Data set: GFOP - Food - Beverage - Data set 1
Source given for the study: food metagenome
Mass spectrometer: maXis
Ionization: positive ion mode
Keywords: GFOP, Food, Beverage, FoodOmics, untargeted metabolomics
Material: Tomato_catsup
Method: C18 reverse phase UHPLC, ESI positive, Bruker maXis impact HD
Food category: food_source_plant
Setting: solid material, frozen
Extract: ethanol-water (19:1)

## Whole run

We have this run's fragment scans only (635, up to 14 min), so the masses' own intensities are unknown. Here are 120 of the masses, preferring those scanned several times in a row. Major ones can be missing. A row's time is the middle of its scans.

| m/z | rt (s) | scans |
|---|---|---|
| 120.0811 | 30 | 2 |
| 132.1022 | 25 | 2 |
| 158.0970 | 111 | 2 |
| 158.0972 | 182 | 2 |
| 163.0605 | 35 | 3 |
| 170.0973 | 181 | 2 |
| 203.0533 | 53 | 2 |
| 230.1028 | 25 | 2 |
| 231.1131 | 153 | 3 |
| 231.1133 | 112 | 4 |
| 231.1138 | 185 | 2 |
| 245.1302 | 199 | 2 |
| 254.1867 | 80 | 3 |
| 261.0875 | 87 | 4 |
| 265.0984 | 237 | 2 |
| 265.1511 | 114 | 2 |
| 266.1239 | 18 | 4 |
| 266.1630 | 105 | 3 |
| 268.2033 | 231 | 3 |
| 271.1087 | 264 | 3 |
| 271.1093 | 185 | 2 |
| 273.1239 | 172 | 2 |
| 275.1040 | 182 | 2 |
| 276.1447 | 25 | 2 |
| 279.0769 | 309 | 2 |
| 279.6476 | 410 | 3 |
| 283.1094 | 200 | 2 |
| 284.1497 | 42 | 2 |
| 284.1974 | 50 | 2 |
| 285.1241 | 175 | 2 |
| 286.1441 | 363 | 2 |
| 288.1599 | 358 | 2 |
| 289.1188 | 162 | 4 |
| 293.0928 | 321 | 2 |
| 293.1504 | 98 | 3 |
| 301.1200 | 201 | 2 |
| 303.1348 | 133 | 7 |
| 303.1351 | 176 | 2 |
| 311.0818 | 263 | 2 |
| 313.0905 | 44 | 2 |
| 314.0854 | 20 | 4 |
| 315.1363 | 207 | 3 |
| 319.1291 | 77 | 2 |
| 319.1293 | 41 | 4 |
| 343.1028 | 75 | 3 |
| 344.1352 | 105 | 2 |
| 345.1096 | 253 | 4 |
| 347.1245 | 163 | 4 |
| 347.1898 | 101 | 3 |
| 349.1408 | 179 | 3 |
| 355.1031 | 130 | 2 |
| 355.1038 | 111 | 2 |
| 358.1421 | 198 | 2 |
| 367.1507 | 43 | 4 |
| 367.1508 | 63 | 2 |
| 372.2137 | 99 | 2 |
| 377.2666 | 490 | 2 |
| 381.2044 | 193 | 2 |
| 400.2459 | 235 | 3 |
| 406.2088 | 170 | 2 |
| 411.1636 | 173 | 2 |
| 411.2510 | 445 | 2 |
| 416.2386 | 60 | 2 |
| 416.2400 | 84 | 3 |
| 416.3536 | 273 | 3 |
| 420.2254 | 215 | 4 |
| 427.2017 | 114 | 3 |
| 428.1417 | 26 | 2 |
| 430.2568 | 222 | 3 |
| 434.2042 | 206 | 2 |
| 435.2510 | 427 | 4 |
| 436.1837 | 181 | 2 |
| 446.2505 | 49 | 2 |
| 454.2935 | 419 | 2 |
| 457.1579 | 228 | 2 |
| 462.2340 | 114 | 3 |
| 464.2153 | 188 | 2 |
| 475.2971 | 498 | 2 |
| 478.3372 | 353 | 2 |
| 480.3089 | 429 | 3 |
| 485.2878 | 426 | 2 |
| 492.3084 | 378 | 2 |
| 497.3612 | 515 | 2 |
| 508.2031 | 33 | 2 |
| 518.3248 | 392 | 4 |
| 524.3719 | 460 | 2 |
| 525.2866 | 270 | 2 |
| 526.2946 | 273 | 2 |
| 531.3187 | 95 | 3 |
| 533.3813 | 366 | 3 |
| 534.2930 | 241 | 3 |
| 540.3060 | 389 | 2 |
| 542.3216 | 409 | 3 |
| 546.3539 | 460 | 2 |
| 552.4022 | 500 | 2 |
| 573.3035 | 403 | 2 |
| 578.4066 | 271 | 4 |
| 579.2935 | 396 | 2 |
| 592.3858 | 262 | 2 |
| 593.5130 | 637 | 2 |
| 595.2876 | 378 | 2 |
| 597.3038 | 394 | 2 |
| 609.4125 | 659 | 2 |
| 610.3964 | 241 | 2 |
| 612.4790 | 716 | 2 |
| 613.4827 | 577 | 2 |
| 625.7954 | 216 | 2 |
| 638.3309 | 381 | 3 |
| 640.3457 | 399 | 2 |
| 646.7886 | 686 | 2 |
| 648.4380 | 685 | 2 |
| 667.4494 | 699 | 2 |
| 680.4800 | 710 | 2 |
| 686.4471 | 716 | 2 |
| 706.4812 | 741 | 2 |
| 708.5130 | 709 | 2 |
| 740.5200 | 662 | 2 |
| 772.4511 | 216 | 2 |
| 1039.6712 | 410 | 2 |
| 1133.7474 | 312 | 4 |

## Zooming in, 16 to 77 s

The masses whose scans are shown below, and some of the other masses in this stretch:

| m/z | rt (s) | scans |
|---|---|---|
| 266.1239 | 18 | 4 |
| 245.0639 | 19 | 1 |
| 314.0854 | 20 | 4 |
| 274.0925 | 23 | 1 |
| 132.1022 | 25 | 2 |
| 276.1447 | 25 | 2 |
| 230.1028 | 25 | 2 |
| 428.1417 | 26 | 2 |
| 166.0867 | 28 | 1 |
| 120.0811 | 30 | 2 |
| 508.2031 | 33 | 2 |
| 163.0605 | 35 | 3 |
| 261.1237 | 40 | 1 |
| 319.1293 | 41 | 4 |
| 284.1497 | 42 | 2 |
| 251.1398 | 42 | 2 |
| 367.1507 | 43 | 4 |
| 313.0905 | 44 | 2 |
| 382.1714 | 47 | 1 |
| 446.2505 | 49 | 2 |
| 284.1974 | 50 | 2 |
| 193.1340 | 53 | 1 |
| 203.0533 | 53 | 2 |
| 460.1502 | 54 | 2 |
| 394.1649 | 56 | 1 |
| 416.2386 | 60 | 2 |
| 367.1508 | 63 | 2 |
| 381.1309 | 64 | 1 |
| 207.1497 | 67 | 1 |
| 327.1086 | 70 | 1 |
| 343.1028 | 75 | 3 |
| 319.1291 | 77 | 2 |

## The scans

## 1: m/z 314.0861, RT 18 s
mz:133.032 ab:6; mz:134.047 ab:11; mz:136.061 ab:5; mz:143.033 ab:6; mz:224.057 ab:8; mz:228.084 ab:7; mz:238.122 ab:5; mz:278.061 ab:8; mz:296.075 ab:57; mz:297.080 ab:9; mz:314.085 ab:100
Tentatively N-Fructosyl pyroglutamate, O=C(O)C1CCC(=O)N1CC1(O)OC(CO)C(O)C1O or a related isomer (C11H17NO8, [M+Na]+).
Chance of each structure for C11H17NO8 [M+Na]+: N-Fructosyl pyroglutamate, O=C(O)C1CCC(=O)N1CC1(O)OC(CO)C(O)C1O, p=0.17; O=C(O)C1CCC(=O)N1CC1(O)OCC(O)C(O)C1O, p=0.09; none of these, p=0.74
Annotated peaks: 136.061 C4H10NO4+; 143.033 C4H8NaO4+; 224.057 C10H10NO5+; 296.075 C11H15NNaO7+ loss of H2O; 314.085 precursor

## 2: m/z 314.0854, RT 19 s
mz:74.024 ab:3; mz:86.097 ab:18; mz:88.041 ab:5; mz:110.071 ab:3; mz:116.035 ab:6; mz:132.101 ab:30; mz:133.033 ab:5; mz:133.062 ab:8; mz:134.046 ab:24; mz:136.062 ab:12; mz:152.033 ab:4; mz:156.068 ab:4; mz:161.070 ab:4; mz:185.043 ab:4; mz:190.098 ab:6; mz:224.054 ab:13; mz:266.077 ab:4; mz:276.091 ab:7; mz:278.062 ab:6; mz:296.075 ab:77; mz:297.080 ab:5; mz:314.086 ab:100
Likely formula C11H17NO8 ([M+Na]+, ion C11H17NNaO8+).
Chance of each structure for C11H17NO8 [M+Na]+: N-Fructosyl pyroglutamate, O=C(O)C1CCC(=O)N1CC1(O)OC(CO)C(O)C1O, p=0.14; O=C(O)C1CCC(=O)N1CC1(O)OCC(O)C(O)C1O, p=0.07; O=C(O)C1CCC(=O)N1C1(CO)OC(CO)C(O)C1O, p=0.04; none of these, p=0.75
Annotated peaks: 74.024 C2H4NO2+; 86.097 C5H12N+; 116.035 C4H6NO3+; 133.062 C7H10NaO+; 134.046 C4H8NO4+; 152.033 C5H7NNaO3+; 185.043 C6H10NaO5+; 224.054 C8H11NNaO5+ loss of C3H6O3; 296.075 C11H15NNaO7+ loss of H2O

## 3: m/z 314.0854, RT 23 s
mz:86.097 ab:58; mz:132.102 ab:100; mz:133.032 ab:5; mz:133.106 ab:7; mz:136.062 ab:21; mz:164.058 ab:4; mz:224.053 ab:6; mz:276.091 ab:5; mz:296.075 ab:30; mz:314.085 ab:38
Likely formula C11H17NO8 ([M+Na]+, ion C11H17NNaO8+).
Chance of each structure for C11H17NO8 [M+Na]+: N-Fructosyl pyroglutamate, O=C(O)C1CCC(=O)N1CC1(O)OC(CO)C(O)C1O, p=0.15; O=C(O)C1CCC(=O)N1CC1(O)OCC(O)C(O)C1O, p=0.07; O=C(O)C1CCC(=O)N1C1(CO)OC(CO)C(O)C1O, p=0.04; none of these, p=0.74
Annotated peaks: 86.097 C5H12N+; 132.102 C6H14NO2+; 224.053 C8H11NNaO5+ loss of C3H6O3; 296.075 C11H15NNaO7+ loss of H2O; 314.085 precursor

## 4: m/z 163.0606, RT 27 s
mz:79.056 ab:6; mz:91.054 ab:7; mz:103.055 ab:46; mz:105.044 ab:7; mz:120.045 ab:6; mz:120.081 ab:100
No confident formula. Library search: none.

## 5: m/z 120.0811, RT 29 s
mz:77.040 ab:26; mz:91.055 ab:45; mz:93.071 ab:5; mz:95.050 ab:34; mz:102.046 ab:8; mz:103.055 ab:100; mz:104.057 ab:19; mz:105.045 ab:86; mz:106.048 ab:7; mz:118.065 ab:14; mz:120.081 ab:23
Composition C8H10N+; not identified further. A better scan would help confirm this.

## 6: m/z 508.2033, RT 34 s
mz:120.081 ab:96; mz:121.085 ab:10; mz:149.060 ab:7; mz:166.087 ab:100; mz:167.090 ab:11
Best ion formula, uncertain: C21H34NO13+. This ion alone may not settle the call.
Annotated peaks: 120.081 C8H10N+; 149.060 C9H9O2+; 166.087 C9H12NO2+

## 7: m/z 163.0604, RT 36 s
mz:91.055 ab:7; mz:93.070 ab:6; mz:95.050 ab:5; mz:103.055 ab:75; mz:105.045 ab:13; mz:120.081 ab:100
Small ions: 105.045 C6H5N2+, 95.050 C6H7O+, 93.070 C7H9+. No confident formula. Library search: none.

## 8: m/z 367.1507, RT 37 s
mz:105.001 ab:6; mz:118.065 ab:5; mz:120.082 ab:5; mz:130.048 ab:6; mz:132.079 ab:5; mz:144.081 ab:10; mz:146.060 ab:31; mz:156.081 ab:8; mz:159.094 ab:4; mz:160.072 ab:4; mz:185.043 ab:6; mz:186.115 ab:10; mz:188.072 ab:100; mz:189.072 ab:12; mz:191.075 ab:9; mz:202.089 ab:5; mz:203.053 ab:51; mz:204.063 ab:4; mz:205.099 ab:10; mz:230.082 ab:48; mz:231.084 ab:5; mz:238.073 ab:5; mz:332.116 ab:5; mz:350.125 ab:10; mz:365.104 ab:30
Tentatively 1-beta-D-Glucopyranosyl-L-tryptophan, NC(Cc1cn(C2OC(CO)C(O)C(O)C2O)c2ccccc12)C(=O)O or a related isomer (C17H22N2O7, [M+H]+).
Chance of each structure for C17H22N2O7 [M+H]+: 1-beta-D-Glucopyranosyl-L-tryptophan, NC(Cc1cn(C2OC(CO)C(O)C(O)C2O)c2ccccc12)C(=O)O, p=0.18; Tryptophan 2-C-mannoside, NC(Cc1c(C2OC(CO)C(O)C(O)C2O)[nH]c2ccccc12)C(=O)O, p=0.07; none of these, p=0.75
Annotated peaks: 118.065 C8H8N+; 120.082 C8H10N+; 144.081 C10H10N+; 146.060 C9H8NO+; 156.081 C11H10N+; 186.115 C12H14N2+•; 188.072 C11H10NO2+; 230.082 C13H12NO3+; 238.073 C11H12NO5+; 350.125 C17H20NO7+ loss of NH3

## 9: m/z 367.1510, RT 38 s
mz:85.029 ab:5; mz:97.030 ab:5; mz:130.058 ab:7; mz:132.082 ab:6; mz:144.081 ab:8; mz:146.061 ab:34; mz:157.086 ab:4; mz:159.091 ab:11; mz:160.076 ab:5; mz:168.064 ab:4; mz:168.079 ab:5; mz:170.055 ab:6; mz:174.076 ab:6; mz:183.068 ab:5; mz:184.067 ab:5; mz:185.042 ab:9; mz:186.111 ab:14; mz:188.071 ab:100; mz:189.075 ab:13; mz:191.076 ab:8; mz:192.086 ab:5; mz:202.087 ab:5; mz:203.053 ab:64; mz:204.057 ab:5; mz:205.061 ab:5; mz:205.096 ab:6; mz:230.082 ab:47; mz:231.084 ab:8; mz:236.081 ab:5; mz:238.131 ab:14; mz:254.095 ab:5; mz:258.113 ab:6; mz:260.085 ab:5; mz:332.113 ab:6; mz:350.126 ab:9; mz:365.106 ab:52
Likely formula C17H22N2O7 ([M+H]+, ion C17H23N2O7+). A better scan would help confirm this.
Chance of each structure for C17H22N2O7 [M+H]+: Tryptophan 2-C-mannoside, NC(Cc1c(C2OC(CO)C(O)C(O)C2O)[nH]c2ccccc12)C(=O)O, p=0.26; 1-beta-D-Glucopyranosyl-L-tryptophan, NC(Cc1cn(C2OC(CO)C(O)C(O)C2O)c2ccccc12)C(=O)O, p=0.08; NC(Cc1c[nH]c2ccccc12)C(=O)OC1C(O)OC(CO)C(O)C1O, p=0.03; none of these, p=0.63
Annotated peaks: 85.029 C4H5O2+; 132.082 C9H10N+; 144.081 C10H10N+; 146.061 C9H8NO+; 157.086 C8H13O3+; 160.076 C10H10NO+; 188.071 C11H10NO2+; 202.087 C12H12NO2+; 205.061 C10H9N2O3+; 230.082 C13H12NO3+; 238.131 C12H18N2O3+•; 258.113 C15H16NO3+; 332.113 C17H18NO6+ loss of H2O + NH3; 350.126 C17H20NO7+ loss of NH3

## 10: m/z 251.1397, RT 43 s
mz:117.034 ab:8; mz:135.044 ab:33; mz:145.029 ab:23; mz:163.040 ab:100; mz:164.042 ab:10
[M+H]+ of C13H18N2O3, probably Caffeoyl putrescin, NCCCCNC(=O)C=Cc1ccc(O)c(O)c1. Class: Cinnamic acids and derivatives.
Chance of each structure for C13H18N2O3 [M+H]+: Caffeoyl putrescin, NCCCCNC(=O)C=Cc1ccc(O)c(O)c1, p=0.88; none of these, p=0.12
Annotated peaks: 117.034 C8H5O+; 135.044 C8H7O2+ (piece *C=Cc1ccc(O)c(O)c1); 163.040 C9H7O3+ caffeoyl acylium

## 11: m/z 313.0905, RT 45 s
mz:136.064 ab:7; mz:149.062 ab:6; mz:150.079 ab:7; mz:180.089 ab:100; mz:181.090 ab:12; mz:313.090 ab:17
Best ion formula, uncertain: C12H18NaO8+. A better scan would help confirm this. Much of the strong signal is not assigned to this ion.

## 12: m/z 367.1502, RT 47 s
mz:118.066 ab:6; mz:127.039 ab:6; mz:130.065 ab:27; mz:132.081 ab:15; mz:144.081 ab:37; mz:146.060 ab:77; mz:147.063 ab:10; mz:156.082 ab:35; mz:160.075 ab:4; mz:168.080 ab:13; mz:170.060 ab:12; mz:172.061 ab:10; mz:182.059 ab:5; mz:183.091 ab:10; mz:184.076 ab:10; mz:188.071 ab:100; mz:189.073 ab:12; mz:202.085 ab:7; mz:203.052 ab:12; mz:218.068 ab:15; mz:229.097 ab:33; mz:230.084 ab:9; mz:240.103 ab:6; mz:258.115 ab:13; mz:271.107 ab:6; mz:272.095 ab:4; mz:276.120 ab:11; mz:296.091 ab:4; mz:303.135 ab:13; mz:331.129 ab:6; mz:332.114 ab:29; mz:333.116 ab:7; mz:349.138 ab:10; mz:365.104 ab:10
C17H22N2O7, [M+H]+: 1-beta-D-Glucopyranosyl-L-tryptophan or an isomer (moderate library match). NC(Cc1cn(C2OC(CO)C(O)C(O)C2O)c2ccccc12)C(=O)O.
Annotated peaks: 118.066 C8H8N+; 130.065 C9H8N+; 132.081 C9H10N+; 144.081 C10H10N+; 146.060 C9H8NO+; 156.082 C11H10N+; 170.060 C11H8NO+; 172.061 C7H10NO4+; 184.076 C12H10NO+; 188.071 C11H10NO2+; 218.068 C8H12NO6+; 240.103 C15H14NO2+; 258.115 C15H16NO3+; 303.135 C16H19N2O4+ loss of CH2O2 + H2O; 332.114 C17H18NO6+ loss of H2O + NH3

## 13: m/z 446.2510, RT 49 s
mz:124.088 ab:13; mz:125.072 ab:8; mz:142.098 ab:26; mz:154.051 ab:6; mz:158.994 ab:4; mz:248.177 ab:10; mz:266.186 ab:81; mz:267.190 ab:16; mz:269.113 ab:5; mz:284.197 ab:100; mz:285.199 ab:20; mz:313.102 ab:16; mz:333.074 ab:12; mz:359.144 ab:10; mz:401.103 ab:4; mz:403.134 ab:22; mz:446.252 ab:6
Likely formula C20H35N3O8 ([M+H]+, ion C20H36N3O8+).
Annotated peaks: 124.088 C6H10N3+; 125.072 C6H9N2O+; 142.098 C6H12N3O+; 154.051 C7H8NO3+; 158.994 C5H3O6+; 248.177 C14H22N3O+; 266.186 C14H24N3O2+; 269.113 C12H17N2O5+; 284.197 C14H26N3O3+; 446.252 precursor

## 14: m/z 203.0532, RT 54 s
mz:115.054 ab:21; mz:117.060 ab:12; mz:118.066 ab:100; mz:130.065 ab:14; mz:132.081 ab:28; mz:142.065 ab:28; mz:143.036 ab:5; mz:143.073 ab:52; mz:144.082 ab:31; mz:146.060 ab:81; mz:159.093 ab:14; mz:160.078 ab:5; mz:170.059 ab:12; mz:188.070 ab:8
No confident formula. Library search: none.

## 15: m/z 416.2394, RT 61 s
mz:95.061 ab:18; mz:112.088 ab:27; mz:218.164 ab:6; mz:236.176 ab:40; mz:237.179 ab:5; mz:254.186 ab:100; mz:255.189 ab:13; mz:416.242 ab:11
Likely formula C19H33N3O7 ([M+H]+, ion C19H34N3O7+).
Annotated peaks: 95.061 C5H7N2+; 112.088 C5H10N3+; 236.176 C13H22N3O+; 254.186 C13H24N3O2+; 416.242 precursor

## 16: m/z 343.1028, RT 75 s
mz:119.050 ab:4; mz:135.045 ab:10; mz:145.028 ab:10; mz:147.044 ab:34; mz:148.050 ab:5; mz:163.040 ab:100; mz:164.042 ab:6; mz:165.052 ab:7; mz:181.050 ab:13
[M+H]+ of C15H18O9; probably Caffeic acid hexoside, O=C(C=Cc1ccc(O)c(O)c1)OC1OC(CO)C(O)C(O)C1O or a near isomer. Class: Cinnamic acids and derivatives.
Chance of each structure for C15H18O9 [M+H]+: Caffeic acid hexoside, O=C(C=Cc1ccc(O)c(O)c1)OC1OC(CO)C(O)C(O)C1O, p=0.29; Caffeic acid 3-glucoside, O=C(O)C=Cc1ccc(O)c(OC2OC(CO)C(O)C(O)C2O)c1, p=0.04; none of these, p=0.67
Annotated peaks: 119.050 C8H7O+; 135.045 C8H7O2+; 145.028 C9H5O2+; 147.044 C9H7O2+; 163.040 C9H7O3+; 181.050 C9H9O4+

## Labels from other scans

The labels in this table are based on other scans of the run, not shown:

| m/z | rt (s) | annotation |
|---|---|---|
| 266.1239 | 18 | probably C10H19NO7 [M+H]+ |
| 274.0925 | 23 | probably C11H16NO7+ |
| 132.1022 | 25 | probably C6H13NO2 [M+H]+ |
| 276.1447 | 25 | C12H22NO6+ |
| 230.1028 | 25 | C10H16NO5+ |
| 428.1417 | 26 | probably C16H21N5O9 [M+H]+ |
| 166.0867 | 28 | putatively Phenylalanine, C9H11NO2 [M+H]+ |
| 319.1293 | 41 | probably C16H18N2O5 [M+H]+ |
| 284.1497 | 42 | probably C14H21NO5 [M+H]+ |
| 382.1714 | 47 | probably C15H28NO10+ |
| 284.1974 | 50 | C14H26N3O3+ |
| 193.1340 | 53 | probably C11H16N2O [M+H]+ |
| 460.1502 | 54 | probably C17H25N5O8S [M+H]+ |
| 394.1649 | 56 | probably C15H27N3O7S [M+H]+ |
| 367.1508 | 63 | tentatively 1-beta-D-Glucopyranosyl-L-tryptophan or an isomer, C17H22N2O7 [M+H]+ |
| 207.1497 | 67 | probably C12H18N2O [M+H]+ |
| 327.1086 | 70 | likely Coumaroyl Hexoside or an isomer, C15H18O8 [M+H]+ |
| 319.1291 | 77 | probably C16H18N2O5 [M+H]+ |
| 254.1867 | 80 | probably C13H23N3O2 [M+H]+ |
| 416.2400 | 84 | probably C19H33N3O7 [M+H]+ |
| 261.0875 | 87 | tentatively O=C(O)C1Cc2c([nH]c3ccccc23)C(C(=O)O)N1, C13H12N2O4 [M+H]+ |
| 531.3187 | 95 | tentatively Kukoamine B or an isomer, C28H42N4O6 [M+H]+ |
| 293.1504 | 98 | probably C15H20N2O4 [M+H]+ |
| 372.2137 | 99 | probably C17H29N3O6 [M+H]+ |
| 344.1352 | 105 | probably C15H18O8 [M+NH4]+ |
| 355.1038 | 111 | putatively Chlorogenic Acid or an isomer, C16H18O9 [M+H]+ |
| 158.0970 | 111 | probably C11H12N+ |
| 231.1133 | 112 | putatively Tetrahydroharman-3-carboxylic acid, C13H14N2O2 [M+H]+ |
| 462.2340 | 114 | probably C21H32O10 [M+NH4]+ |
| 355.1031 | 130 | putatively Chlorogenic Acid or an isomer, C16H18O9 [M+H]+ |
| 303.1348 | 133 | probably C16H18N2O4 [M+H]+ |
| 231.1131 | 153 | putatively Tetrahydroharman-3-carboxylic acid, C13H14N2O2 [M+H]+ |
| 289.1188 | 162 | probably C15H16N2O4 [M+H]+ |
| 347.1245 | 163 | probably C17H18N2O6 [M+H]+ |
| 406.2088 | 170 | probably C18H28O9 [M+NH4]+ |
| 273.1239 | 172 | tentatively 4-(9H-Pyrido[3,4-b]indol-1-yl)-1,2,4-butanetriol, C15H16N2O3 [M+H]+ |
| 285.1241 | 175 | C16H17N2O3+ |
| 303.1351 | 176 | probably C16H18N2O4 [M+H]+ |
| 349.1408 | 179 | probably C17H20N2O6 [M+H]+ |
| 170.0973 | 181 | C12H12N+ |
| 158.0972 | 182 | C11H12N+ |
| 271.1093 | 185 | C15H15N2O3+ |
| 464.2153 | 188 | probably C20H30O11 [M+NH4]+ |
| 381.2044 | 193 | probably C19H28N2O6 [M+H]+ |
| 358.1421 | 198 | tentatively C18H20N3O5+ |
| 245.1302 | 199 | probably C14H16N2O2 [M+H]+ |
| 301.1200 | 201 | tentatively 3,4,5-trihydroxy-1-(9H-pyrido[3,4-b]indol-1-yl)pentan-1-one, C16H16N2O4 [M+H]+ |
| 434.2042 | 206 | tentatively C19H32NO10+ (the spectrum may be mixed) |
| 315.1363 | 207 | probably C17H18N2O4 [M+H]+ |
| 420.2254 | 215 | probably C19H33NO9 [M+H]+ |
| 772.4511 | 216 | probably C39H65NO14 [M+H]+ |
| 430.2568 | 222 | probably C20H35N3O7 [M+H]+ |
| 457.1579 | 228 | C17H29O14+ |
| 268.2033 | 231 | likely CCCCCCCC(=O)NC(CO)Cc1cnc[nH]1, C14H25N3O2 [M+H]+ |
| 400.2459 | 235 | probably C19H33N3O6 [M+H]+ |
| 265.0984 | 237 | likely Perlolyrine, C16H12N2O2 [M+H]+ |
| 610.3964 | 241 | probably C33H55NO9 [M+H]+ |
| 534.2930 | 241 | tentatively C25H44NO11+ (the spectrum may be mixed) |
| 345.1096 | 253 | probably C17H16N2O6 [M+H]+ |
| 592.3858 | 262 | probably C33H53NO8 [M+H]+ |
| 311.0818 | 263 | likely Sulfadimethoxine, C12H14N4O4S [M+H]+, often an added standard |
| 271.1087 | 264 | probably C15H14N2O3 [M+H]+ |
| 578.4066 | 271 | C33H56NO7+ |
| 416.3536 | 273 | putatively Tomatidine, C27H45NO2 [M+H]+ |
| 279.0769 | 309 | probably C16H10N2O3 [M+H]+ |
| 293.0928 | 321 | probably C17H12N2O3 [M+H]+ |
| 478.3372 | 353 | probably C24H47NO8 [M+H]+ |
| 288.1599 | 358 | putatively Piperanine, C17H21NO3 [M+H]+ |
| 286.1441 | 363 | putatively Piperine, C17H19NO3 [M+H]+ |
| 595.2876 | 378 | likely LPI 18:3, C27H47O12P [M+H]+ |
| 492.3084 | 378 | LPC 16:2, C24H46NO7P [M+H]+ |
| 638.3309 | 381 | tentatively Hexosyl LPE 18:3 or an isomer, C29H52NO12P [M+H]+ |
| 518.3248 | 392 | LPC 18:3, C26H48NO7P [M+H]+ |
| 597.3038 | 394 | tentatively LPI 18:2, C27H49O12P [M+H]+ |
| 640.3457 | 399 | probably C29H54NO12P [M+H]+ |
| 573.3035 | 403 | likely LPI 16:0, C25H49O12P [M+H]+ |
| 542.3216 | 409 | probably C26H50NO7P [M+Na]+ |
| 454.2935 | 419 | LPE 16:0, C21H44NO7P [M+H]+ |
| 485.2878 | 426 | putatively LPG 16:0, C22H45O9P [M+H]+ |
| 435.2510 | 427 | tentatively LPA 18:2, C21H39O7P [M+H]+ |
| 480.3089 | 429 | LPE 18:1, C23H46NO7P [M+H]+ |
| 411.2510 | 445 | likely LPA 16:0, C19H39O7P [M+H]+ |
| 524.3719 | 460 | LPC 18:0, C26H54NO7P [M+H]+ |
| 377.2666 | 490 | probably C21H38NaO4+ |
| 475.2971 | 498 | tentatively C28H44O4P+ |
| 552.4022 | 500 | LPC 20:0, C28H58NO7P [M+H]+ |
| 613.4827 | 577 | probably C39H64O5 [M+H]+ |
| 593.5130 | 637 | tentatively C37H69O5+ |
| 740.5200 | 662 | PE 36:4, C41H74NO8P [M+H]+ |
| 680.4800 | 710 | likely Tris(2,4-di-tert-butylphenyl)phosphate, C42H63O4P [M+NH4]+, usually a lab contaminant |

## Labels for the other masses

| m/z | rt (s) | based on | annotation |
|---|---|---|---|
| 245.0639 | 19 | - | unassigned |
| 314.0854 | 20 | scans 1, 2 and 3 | tentatively N-Fructosyl pyroglutamate or an isomer, C11H17NO8 [M+Na]+ |
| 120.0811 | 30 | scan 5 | probably C8H10N+ |
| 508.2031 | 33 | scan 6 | tentatively C21H34NO13+ |
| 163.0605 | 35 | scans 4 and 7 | unassigned |
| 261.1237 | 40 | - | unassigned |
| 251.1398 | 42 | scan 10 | likely Caffeoyl putrescin, C13H18N2O3 [M+H]+ |
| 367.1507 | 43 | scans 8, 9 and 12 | tentatively 1-beta-D-Glucopyranosyl-L-tryptophan or an isomer, C17H22N2O7 [M+H]+ |
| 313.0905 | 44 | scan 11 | tentatively C12H18NaO8+ (the spectrum may be mixed) |
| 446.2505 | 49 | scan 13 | probably C20H35N3O8 [M+H]+ |
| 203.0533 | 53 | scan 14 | unassigned |
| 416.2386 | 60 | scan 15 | probably C19H33N3O7 [M+H]+ |
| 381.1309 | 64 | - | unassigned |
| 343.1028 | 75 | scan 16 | likely Caffeic acid hexoside or an isomer, C15H18O9 [M+H]+ |
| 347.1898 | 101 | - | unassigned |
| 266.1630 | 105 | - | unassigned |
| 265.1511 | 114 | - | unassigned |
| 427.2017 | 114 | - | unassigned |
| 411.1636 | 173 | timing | probably [M+Na]+ of the molecule that gives 406.2088 (C18H28O9) |
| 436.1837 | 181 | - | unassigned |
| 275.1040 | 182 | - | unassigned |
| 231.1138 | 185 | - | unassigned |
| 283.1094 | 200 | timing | probably [M+H-H2O]+ of the molecule that gives 301.1200 (C16H16N2O4) |
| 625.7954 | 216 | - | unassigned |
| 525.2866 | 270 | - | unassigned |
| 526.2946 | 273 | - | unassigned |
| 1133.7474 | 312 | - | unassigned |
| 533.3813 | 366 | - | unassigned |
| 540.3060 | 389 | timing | probably [M+Na]+ of the molecule that gives 518.3248 (LPC 18:3) |
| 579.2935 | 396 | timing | probably [M+H-H2O]+ of the molecule that gives 597.3038 (tentatively LPI 18:2) |
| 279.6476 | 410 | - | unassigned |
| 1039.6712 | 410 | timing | probably [2M+H]+ of the molecule that gives 542.3216 (C26H50NO7P) |
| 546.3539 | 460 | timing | probably [M+Na]+ of the molecule that gives 524.3719 (LPC 18:0) |
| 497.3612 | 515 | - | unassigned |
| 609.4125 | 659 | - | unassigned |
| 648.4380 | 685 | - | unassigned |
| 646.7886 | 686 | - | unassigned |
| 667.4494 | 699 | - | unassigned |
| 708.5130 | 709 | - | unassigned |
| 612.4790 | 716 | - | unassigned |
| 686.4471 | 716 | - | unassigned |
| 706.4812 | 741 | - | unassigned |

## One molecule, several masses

- At 170 s, 2 masses probably come from one molecule, C18H28O9: 406.2088 [M+NH4]+ and 411.1636 [M+Na]+.
- At 201 s, 2 masses probably come from one molecule, tentatively 3,4,5-trihydroxy-1-(9H-pyrido[3,4-b]indol-1-yl)pentan-1-one (C16H16N2O4): 301.1200 [M+H]+ and 283.1094 [M+H-H2O]+.
- At 392 s, 2 masses probably come from one molecule, LPC 18:3 (C26H48NO7P): 518.3248 [M+H]+ and 540.3060 [M+Na]+.
- At 394 s, 2 masses probably come from one molecule, tentatively LPI 18:2 (C27H49O12P): 597.3038 [M+H]+ and 579.2935 [M+H-H2O]+.
- At 409 s, 2 masses probably come from one molecule, C26H50NO7P: 542.3216 [M+Na]+ and 1039.6712 [2M+H]+.
- At 460 s, 2 masses probably come from one molecule, LPC 18:0 (C26H54NO7P): 524.3719 [M+H]+ and 546.3539 [M+Na]+.